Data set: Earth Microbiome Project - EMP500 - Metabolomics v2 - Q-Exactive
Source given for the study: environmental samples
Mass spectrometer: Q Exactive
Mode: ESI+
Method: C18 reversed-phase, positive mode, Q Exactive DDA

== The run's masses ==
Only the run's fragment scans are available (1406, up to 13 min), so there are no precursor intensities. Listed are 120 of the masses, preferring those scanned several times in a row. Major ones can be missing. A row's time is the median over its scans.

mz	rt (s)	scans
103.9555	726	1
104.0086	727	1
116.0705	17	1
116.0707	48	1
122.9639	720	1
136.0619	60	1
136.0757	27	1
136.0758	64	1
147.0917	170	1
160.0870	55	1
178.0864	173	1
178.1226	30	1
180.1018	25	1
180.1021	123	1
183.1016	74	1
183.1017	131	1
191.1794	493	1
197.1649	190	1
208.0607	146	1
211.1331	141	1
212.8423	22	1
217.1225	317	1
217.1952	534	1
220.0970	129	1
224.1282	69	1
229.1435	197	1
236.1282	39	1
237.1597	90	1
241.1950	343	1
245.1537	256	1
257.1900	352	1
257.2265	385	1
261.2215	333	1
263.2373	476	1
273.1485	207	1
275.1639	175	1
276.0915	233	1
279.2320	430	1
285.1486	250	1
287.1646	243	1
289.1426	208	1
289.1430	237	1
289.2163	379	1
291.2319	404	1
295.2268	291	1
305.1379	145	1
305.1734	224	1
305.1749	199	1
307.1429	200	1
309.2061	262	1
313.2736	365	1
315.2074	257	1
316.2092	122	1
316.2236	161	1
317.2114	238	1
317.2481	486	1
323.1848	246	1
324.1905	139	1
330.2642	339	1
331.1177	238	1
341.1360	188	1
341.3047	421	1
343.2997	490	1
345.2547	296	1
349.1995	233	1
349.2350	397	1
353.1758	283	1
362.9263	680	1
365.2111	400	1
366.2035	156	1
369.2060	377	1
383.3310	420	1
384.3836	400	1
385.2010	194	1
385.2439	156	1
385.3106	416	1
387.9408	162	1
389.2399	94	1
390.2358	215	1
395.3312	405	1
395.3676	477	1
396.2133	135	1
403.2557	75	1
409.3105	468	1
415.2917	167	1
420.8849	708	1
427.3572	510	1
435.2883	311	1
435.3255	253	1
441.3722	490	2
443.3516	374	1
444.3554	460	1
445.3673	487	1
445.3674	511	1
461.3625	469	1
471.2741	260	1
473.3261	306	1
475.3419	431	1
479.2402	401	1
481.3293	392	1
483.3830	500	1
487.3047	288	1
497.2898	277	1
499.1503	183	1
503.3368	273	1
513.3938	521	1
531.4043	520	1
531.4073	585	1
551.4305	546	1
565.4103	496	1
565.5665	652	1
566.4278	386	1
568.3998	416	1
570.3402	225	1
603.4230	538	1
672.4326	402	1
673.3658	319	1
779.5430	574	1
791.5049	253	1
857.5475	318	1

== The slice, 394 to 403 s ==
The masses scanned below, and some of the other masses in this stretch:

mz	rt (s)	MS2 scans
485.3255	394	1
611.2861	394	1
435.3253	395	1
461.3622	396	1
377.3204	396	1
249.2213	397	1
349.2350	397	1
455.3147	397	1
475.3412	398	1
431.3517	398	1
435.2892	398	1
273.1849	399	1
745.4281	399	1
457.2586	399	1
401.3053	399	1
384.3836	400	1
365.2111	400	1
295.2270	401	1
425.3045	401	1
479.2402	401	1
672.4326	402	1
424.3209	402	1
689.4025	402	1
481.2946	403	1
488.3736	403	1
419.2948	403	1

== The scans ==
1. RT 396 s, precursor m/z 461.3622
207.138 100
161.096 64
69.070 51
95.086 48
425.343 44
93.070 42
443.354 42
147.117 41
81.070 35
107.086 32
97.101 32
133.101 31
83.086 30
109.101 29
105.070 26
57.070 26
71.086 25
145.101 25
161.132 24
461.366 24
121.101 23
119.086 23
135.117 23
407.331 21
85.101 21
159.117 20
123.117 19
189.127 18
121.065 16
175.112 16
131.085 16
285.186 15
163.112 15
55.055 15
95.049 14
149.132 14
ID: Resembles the [M+H]+ spectrum of cholestan-6-oxo-3,5-diol (LMST01010126) (CC(C)CCCC(C)C1CCC2C3CC(=O)C4(O)CC(O)CCC4(C)C3CCC12C, m/z 419.3520); the precursor differs by +C2H2O. That gives C29H48O4 ([M+H]+). The formula is firmer than the structure.
Peaks:
- m/z 55.055 C4H7+
- m/z 57.070 C4H9+
- m/z 69.070 C5H9+
- m/z 71.086 C5H11+
- m/z 81.070 C6H9+
- m/z 83.086 C6H11+
- m/z 85.101 C6H13+
- m/z 93.070 C7H9+
- m/z 95.086 C7H11+
- m/z 97.101 C7H13+
- m/z 105.070 C8H9+
- m/z 107.086 C8H11+
- m/z 109.101 C8H13+
- m/z 119.086 C9H11+
- m/z 131.085 C10H11+
- m/z 149.132 C11H17+
- m/z 161.096 C11H13O+
- m/z 163.112 C11H15O+
- m/z 175.112 C12H15O+
- m/z 189.127 C13H17O+
- m/z 407.331 C29H43O+ loss of 3 H2O
- m/z 425.343 C29H45O2+ loss of 2 H2O
- m/z 461.366 C29H49O4+ (precursor)

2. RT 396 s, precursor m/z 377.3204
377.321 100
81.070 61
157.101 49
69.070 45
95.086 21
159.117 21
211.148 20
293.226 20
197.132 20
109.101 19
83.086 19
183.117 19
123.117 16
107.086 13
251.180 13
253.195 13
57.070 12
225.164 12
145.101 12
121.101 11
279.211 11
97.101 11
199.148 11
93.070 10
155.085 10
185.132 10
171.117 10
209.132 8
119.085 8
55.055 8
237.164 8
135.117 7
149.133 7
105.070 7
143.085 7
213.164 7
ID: Composition C28H41+; not identified further. Class: Steroids and steroid derivatives.
Possible structures for C28H44O2 [M+H-2H2O]+ (probability):
- CC(C=CC(C)(O)C(C)C)C1CCC2C3=CC=C4CC(O)CCC4(C)C3CCC21C 6%
- CC(C)C(C)C=CC(C)(O)C1CCC2C3=CC=C4CC(O)CCC4(C)C3CCC21C 5%
- CC(C)C(C)C=CC(C)C1CCC2C3=CC=C4CC(O)CC(O)C4(C)C3CCC21C 4%
- other 85%
Peaks:
- m/z 55.055 C4H7+
- m/z 57.070 C4H9+
- m/z 69.070 C5H9+
- m/z 81.070 C6H9+
- m/z 83.086 C6H11+
- m/z 93.070 C7H9+
- m/z 95.086 C7H11+
- m/z 97.101 C7H13+
- m/z 105.070 C8H9+
- m/z 107.086 C8H11+
- m/z 109.101 C8H13+
- m/z 119.085 C9H11+
- m/z 143.085 C11H11+
- m/z 149.133 C11H17+
- m/z 155.085 C12H11+
- m/z 157.101 C12H13+
- m/z 171.117 C13H15+
- m/z 183.117 C14H15+
- m/z 185.132 C14H17+
- m/z 197.132 C15H17+
- m/z 199.148 C15H19+
- m/z 209.132 C16H17+
- m/z 211.148 C16H19+
- m/z 213.164 C16H21+
- m/z 225.164 C17H21+
- m/z 237.164 C18H21+
- m/z 251.180 C19H23+
- m/z 253.195 C19H25+
- m/z 279.211 C21H27+ loss of C7H14
- m/z 293.226 C22H29+ loss of C6H12
- m/z 377.321 C28H41+ (precursor)

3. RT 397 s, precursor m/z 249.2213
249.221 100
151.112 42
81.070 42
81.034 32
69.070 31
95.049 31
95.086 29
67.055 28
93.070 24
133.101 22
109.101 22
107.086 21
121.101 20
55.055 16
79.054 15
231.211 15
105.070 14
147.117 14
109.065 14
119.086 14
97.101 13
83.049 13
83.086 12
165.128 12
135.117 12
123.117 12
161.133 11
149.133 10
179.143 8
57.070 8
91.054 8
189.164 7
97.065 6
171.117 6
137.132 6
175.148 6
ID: Composition C17H29O+; not identified further.
Peaks:
- m/z 55.055 C4H7+
- m/z 57.070 C4H9+
- m/z 67.055 C5H7+
- m/z 69.070 C5H9+
- m/z 79.054 C6H7+
- m/z 81.034 C5H5O+
- m/z 81.070 C6H9+
- m/z 83.049 C5H7O+
- m/z 83.086 C6H11+
- m/z 91.054 C7H7+
- m/z 93.070 C7H9+
- m/z 95.049 C6H7O+
- m/z 95.086 C7H11+
- m/z 97.065 C6H9O+
- m/z 97.101 C7H13+
- m/z 105.070 C8H9+
- m/z 107.086 C8H11+
- m/z 109.065 C7H9O+
- m/z 109.101 C8H13+
- m/z 119.086 C9H11+
- m/z 137.132 C10H17+
- m/z 149.133 C11H17+
- m/z 151.112 C10H15O+ loss of C7H14
- m/z 165.128 C11H17O+ loss of C6H12
- m/z 175.148 C13H19+ loss of C4H10O
- m/z 179.143 C12H19O+ loss of C5H10
- m/z 189.164 C14H21+ loss of C3H8O
- m/z 231.211 C17H27+ loss of H2O
- m/z 249.221 C17H29O+ (precursor)

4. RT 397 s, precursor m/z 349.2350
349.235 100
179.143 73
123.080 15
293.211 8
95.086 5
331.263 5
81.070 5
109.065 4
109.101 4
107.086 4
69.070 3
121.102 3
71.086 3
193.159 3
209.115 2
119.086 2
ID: Tentative composition C19H34NaO4+.
Peaks:
- m/z 69.070 C5H9+
- m/z 81.070 C6H9+
- m/z 95.086 C7H11+
- m/z 107.086 C8H11+
- m/z 109.065 C7H9O+
- m/z 109.101 C8H13+
- m/z 123.080 C8H11O+
- m/z 179.143 C12H19O+
- m/z 293.211 C18H29O3+
- m/z 349.235 C19H34NaO4+ (precursor)

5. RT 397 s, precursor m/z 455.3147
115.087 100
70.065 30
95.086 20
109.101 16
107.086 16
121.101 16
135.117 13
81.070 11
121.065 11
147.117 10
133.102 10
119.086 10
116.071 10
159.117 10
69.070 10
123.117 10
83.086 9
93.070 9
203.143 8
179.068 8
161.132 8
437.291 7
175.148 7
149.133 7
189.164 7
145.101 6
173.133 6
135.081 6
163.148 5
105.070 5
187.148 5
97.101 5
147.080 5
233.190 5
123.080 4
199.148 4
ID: Fragments with one fitting formula: 163.148 C12H19+, 149.133 C11H17+, 135.081 C9H11O+, 121.065 C8H9O+, 119.086 C9H11+, 116.071 C5H10NO2+, 115.087 C5H11N2O+, 109.101 C8H13+, 107.086 C8H11+, 105.070 C8H9+, 95.086 C7H11+, 93.070 C7H9+, 83.086 C6H11+, 81.070 C6H9+, 70.065 C4H8N+, 69.070 C5H9+.

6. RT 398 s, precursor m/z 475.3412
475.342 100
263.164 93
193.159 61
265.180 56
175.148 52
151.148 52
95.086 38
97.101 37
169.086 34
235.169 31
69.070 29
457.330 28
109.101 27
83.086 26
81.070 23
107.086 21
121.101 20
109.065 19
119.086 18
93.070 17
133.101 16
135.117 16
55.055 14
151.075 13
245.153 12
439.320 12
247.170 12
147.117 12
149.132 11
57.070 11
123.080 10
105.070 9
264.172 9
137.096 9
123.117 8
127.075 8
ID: Tentative composition C29H47O5+.
Peaks:
- m/z 55.055 C4H7+
- m/z 57.070 C4H9+
- m/z 69.070 C5H9+
- m/z 81.070 C6H9+
- m/z 83.086 C6H11+
- m/z 93.070 C7H9+
- m/z 95.086 C7H11+
- m/z 97.101 C7H13+
- m/z 105.070 C8H9+
- m/z 107.086 C8H11+
- m/z 109.065 C7H9O+
- m/z 109.101 C8H13+
- m/z 119.086 C9H11+
- m/z 123.080 C8H11O+
- m/z 127.075 C7H11O2+
- m/z 137.096 C9H13O+
- m/z 149.132 C11H17+
- m/z 151.075 C9H11O2+
- m/z 151.148 C11H19+
- m/z 169.086 C9H13O3+
- m/z 175.148 C13H19+
- m/z 193.159 C13H21O+
- m/z 235.169 C15H23O2+
- m/z 245.153 C16H21O2+
- m/z 247.170 C16H23O2+
- m/z 263.164 C16H23O3+
- m/z 265.180 C16H25O3+
- m/z 439.320 C29H43O3+ loss of 2 H2O
- m/z 457.330 C29H45O4+ loss of H2O
- m/z 475.342 C29H47O5+ (precursor)

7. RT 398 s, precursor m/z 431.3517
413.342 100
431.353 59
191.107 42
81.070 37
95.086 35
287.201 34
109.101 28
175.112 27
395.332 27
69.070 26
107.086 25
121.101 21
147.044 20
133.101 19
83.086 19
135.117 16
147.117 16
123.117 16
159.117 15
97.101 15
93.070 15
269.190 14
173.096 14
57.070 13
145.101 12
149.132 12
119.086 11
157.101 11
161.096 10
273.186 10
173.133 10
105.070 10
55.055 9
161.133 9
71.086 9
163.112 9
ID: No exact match. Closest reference: cholestan-6-oxo-3,5-diol (LMST01010126), CC(C)CCCC(C)C1CCC2C3CC(=O)C4(O)CC(O)CCC4(C)C3CCC12C ([M+H-H2O]+ 401.3414), shifted by +30.0106 (+CH2O). Ion formula C28H47O3+. The formula is firmer than the structure.
Peaks:
- m/z 55.055 C4H7+
- m/z 57.070 C4H9+
- m/z 69.070 C5H9+
- m/z 71.086 C5H11+
- m/z 81.070 C6H9+
- m/z 83.086 C6H11+
- m/z 93.070 C7H9+
- m/z 95.086 C7H11+
- m/z 97.101 C7H13+
- m/z 105.070 C8H9+
- m/z 107.086 C8H11+
- m/z 109.101 C8H13+
- m/z 119.086 C9H11+
- m/z 149.132 C11H17+
- m/z 157.101 C12H13+
- m/z 161.096 C11H13O+
- m/z 163.112 C11H15O+
- m/z 173.096 C12H13O+
- m/z 175.112 C12H15O+
- m/z 287.201 C19H27O2+
- m/z 395.332 C28H43O+ loss of 2 H2O
- m/z 413.342 C28H45O2+ loss of H2O
- m/z 431.353 C28H47O3+ (precursor)

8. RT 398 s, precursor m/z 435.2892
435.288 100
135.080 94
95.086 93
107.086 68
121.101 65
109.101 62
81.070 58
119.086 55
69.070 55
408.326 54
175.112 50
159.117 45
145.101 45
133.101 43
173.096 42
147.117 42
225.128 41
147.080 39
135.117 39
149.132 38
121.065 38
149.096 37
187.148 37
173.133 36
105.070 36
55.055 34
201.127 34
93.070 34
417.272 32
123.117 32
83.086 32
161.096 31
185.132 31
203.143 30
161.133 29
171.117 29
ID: Composition C29H39O3+; not identified further.
Peaks:
- m/z 55.055 C4H7+
- m/z 69.070 C5H9+
- m/z 81.070 C6H9+
- m/z 83.086 C6H11+
- m/z 93.070 C7H9+
- m/z 95.086 C7H11+
- m/z 105.070 C8H9+
- m/z 107.086 C8H11+
- m/z 109.101 C8H13+
- m/z 119.086 C9H11+
- m/z 121.065 C8H9O+
- m/z 135.080 C9H11O+
- m/z 147.080 C10H11O+
- m/z 149.096 C10H13O+
- m/z 149.132 C11H17+
- m/z 161.096 C11H13O+
- m/z 171.117 C13H15+
- m/z 173.096 C12H13O+
- m/z 175.112 C12H15O+
- m/z 185.132 C14H17+
- m/z 187.148 C14H19+
- m/z 201.127 C14H17O+
- m/z 203.143 C14H19O+
- m/z 225.128 C16H17O+
- m/z 435.288 C29H39O3+ (precursor)

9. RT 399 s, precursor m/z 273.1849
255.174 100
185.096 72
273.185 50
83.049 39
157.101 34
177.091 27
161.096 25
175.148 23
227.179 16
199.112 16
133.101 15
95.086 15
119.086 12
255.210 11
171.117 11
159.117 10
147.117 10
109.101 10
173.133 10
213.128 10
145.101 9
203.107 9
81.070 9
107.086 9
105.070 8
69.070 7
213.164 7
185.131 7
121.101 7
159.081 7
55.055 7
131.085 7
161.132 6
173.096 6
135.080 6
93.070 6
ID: Composition C18H25O2+; not identified further.
Peaks:
- m/z 55.055 C4H7+
- m/z 69.070 C5H9+
- m/z 81.070 C6H9+
- m/z 83.049 C5H7O+
- m/z 93.070 C7H9+
- m/z 95.086 C7H11+
- m/z 105.070 C8H9+
- m/z 107.086 C8H11+
- m/z 109.101 C8H13+
- m/z 119.086 C9H11+
- m/z 131.085 C10H11+
- m/z 135.080 C9H11O+
- m/z 157.101 C12H13+
- m/z 159.081 C11H11O+
- m/z 161.096 C11H13O+
- m/z 171.117 C13H15+
- m/z 173.096 C12H13O+
- m/z 175.148 C13H19+ loss of C5H6O2
- m/z 177.091 C11H13O2+ loss of C7H12
- m/z 185.096 C13H13O+ loss of C5H12O
- m/z 199.112 C14H15O+ loss of C4H10O
- m/z 203.107 C13H15O2+ loss of C5H10
- m/z 213.128 C15H17O+ loss of C3H8O
- m/z 213.164 C16H21+ loss of C2H4O2
- m/z 227.179 C17H23+ loss of CH2O2
- m/z 255.174 C18H23O+ loss of H2O
- m/z 273.185 C18H25O2+ (precursor)

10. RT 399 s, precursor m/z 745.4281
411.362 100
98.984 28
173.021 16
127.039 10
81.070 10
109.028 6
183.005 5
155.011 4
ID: Fragments with one fitting formula: 127.039 C6H7O3+, 109.028 C6H5O2+, 81.070 C6H9+. Formula candidates: C38H66O12P+, score 0.27; C43H62NaO9+, score 0.11.

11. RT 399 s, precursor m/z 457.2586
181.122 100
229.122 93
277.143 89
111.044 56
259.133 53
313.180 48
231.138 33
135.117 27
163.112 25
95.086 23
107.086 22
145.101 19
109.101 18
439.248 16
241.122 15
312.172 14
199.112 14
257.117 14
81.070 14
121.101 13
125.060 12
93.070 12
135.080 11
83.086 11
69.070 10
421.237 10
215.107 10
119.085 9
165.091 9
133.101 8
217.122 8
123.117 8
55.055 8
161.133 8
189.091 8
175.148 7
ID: Composition C27H37O6+; not identified further.
Peaks:
- m/z 55.055 C4H7+
- m/z 69.070 C5H9+
- m/z 81.070 C6H9+
- m/z 83.086 C6H11+
- m/z 93.070 C7H9+
- m/z 95.086 C7H11+
- m/z 107.086 C8H11+
- m/z 109.101 C8H13+
- m/z 111.044 C6H7O2+
- m/z 119.085 C9H11+
- m/z 125.060 C7H9O2+
- m/z 135.080 C9H11O+
- m/z 163.112 C11H15O+
- m/z 165.091 C10H13O2+
- m/z 175.148 C13H19+
- m/z 181.122 C11H17O2+
- m/z 189.091 C12H13O2+
- m/z 199.112 C14H15O+
- m/z 215.107 C14H15O2+
- m/z 217.122 C14H17O2+
- m/z 229.122 C15H17O2+
- m/z 231.138 C15H19O2+
- m/z 241.122 C16H17O2+
- m/z 257.117 C16H17O3+
- m/z 259.133 C16H19O3+
- m/z 277.143 C16H21O4+
- m/z 312.172 C20H24O3+•
- m/z 313.180 C20H25O3+
- m/z 421.237 C27H33O4+ loss of 2 H2O
- m/z 439.248 C27H35O5+ loss of H2O

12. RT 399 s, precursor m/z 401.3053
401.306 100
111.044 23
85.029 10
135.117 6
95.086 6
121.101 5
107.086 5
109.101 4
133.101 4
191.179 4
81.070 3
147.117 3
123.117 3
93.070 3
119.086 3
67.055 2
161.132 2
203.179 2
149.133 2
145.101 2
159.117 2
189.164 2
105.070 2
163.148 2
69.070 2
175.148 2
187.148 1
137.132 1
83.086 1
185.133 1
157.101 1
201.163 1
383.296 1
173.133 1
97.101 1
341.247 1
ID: Composition C26H41O3+; not identified further.
Peaks:
- m/z 67.055 C5H7+
- m/z 69.070 C5H9+
- m/z 81.070 C6H9+
- m/z 83.086 C6H11+
- m/z 85.029 C4H5O2+
- m/z 93.070 C7H9+
- m/z 95.086 C7H11+
- m/z 97.101 C7H13+
- m/z 105.070 C8H9+
- m/z 107.086 C8H11+
- m/z 109.101 C8H13+
- m/z 111.044 C6H7O2+
- m/z 119.086 C9H11+
- m/z 137.132 C10H17+
- m/z 149.133 C11H17+
- m/z 157.101 C12H13+
- m/z 163.148 C12H19+
- m/z 175.148 C13H19+
- m/z 185.133 C14H17+
- m/z 187.148 C14H19+
- m/z 189.164 C14H21+
- m/z 191.179 C14H23+
- m/z 203.179 C15H23+
- m/z 341.247 C23H33O2+ loss of C3H8O
- m/z 401.306 C26H41O3+ (precursor)

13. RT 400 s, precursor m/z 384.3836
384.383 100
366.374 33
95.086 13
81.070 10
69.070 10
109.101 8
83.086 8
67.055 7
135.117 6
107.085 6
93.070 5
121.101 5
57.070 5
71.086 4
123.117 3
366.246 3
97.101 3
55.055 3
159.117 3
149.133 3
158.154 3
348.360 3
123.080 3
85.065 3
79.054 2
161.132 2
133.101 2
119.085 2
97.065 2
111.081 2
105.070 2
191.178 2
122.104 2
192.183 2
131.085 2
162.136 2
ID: Tentative composition C24H50NO2+. This spectrum alone may not be enough to confirm it.
Possible structures for C24H49NO2 [M+H]+ (probability):
- Diethylaminoethyl stearate, CCCCCCCCCCCCCCCCCC(=O)OCCN(CC)CC 33%
- other 67%
Peaks:
- m/z 55.055 C4H7+
- m/z 57.070 C4H9+
- m/z 67.055 C5H7+
- m/z 69.070 C5H9+
- m/z 71.086 C5H11+
- m/z 79.054 C6H7+
- m/z 81.070 C6H9+
- m/z 83.086 C6H11+
- m/z 85.065 C5H9O+
- m/z 93.070 C7H9+
- m/z 95.086 C7H11+
- m/z 97.065 C6H9O+
- m/z 97.101 C7H13+
- m/z 105.070 C8H9+
- m/z 107.085 C8H11+
- m/z 109.101 C8H13+
- m/z 111.081 C7H11O+
- m/z 119.085 C9H11+
- m/z 123.080 C8H11O+
- m/z 149.133 C11H17+
- m/z 158.154 C9H20NO+
- m/z 366.374 C24H48NO+ loss of H2O
- m/z 384.383 C24H50NO2+ (precursor)

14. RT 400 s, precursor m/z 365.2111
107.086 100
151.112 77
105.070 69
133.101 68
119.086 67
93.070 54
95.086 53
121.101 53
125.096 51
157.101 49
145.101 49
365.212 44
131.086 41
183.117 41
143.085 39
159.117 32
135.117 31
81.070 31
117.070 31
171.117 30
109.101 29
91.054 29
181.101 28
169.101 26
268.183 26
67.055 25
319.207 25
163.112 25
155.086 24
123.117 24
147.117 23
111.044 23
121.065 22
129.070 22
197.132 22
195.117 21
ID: Composition C24H29O3+; not identified further.
Peaks:
- m/z 67.055 C5H7+
- m/z 81.070 C6H9+
- m/z 91.054 C7H7+
- m/z 93.070 C7H9+
- m/z 95.086 C7H11+
- m/z 105.070 C8H9+
- m/z 107.086 C8H11+
- m/z 109.101 C8H13+
- m/z 111.044 C6H7O2+
- m/z 117.070 C9H9+
- m/z 119.086 C9H11+
- m/z 121.065 C8H9O+
- m/z 125.096 C8H13O+
- m/z 129.070 C10H9+
- m/z 131.086 C10H11+
- m/z 143.085 C11H11+
- m/z 151.112 C10H15O+
- m/z 155.086 C12H11+
- m/z 157.101 C12H13+
- m/z 163.112 C11H15O+
- m/z 169.101 C13H13+
- m/z 171.117 C13H15+
- m/z 181.101 C14H13+
- m/z 183.117 C14H15+
- m/z 195.117 C15H15+
- m/z 197.132 C15H17+
- m/z 268.183 C19H24O+•
- m/z 319.207 C23H27O+ loss of CH2O2
- m/z 365.212 C24H29O3+ (precursor)

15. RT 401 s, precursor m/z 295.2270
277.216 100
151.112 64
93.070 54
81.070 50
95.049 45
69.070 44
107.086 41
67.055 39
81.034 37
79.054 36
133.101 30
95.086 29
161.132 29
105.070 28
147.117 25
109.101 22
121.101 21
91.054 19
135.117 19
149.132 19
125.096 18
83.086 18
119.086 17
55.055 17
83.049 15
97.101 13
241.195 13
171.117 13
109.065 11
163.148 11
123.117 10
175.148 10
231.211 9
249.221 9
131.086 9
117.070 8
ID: Tentatively the lipid FA 18:3;O (C18H30O3, [M+H]+).
Peaks:
- m/z 55.055 C4H7+
- m/z 67.055 C5H7+
- m/z 69.070 C5H9+
- m/z 79.054 C6H7+
- m/z 81.034 C5H5O+
- m/z 81.070 C6H9+
- m/z 83.049 C5H7O+
- m/z 83.086 C6H11+
- m/z 91.054 C7H7+
- m/z 93.070 C7H9+
- m/z 95.049 C6H7O+
- m/z 95.086 C7H11+
- m/z 97.101 C7H13+
- m/z 105.070 C8H9+
- m/z 107.086 C8H11+
- m/z 109.065 C7H9O+
- m/z 109.101 C8H13+
- m/z 117.070 C9H9+
- m/z 119.086 C9H11+
- m/z 125.096 C8H13O+
- m/z 131.086 C10H11+
- m/z 149.132 C11H17+
- m/z 151.112 C10H15O+
- m/z 163.148 C12H19+
- m/z 175.148 C13H19+
- m/z 231.211 C17H27+ loss of CH2O2 + H2O
- m/z 241.195 C18H25+ loss of 3 H2O
- m/z 249.221 C17H29O+ loss of CH2O2
- m/z 277.216 C18H29O2+ loss of H2O

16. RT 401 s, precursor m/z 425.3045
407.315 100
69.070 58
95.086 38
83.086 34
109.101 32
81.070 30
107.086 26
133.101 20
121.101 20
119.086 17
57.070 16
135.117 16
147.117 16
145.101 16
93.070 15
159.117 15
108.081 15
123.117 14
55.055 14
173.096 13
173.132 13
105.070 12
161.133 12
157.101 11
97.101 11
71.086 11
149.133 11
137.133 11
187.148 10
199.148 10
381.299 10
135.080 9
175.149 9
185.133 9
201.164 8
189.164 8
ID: Likely formula C21H45O6P ([M+H]+, ion C21H46O6P+). Class: Glycerophospholipids. A better scan would help confirm this.
Possible structures for C21H45O6P [M+H]+ (probability):
- CCCCCCCCCCCCCCCCCOCC(O)COP(=O)(O)OC (in silico) 12%
- COP(=O)(O)OCC(O)COCCCCCCCCCCCCCCC(C)C (in silico) 3%
- other 85%
Peaks:
- m/z 55.055 C4H7+
- m/z 57.070 C4H9+
- m/z 69.070 C5H9+
- m/z 71.086 C5H11+
- m/z 81.070 C6H9+
- m/z 83.086 C6H11+
- m/z 93.070 C7H9+
- m/z 95.086 C7H11+
- m/z 97.101 C7H13+
- m/z 105.070 C8H9+
- m/z 107.086 C8H11+
- m/z 109.101 C8H13+
- m/z 119.086 C9H11+
- m/z 135.080 C9H11O+
- m/z 137.133 C10H17+
- m/z 149.133 C11H17+
- m/z 157.101 C12H13+
- m/z 173.096 C12H13O+
- m/z 175.149 C13H19+
- m/z 185.133 C14H17+
- m/z 187.148 C14H19+
- m/z 189.164 C14H21+
- m/z 199.148 C15H19+
- m/z 201.164 C15H21+

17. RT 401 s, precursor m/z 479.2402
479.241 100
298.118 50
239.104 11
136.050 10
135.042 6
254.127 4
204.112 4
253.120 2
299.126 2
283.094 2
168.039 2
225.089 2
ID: Tentative composition C27H36NaO6+. A better scan would help confirm this.
Peaks:
- m/z 135.042 C6H8NaO2+
- m/z 239.104 C14H16NaO2+
- m/z 253.120 C15H18NaO2+
- m/z 298.118 C16H19NaO4+•
- m/z 299.126 C16H20NaO4+
- m/z 479.241 C27H36NaO6+ (precursor)

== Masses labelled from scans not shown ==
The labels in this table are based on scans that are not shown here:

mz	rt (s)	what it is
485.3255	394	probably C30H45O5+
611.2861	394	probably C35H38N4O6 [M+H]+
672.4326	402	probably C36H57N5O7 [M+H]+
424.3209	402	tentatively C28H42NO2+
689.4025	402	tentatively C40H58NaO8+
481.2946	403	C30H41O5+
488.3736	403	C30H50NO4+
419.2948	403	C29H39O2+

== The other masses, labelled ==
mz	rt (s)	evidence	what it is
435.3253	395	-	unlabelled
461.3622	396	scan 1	probably C29H48O4 [M+H]+
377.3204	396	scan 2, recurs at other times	C28H41+ (perhaps background, or a peak's tail)
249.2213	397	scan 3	C17H29O+
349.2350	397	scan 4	tentatively C19H34NaO4+
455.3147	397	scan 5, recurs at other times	unlabelled (perhaps background, or a peak's tail)
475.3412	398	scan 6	tentatively C29H47O5+
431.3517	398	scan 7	C28H47O3+
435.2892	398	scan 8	C29H39O3+
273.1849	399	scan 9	C18H25O2+
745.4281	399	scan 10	unlabelled
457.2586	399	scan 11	C27H37O6+
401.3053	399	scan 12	C26H41O3+
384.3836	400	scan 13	tentatively C24H50NO2+
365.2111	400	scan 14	C24H29O3+
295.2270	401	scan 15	tentatively FA 18:3;O, C18H30O3 [M+H]+
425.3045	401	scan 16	probably C21H45O6P [M+H]+
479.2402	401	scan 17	tentatively C27H36NaO6+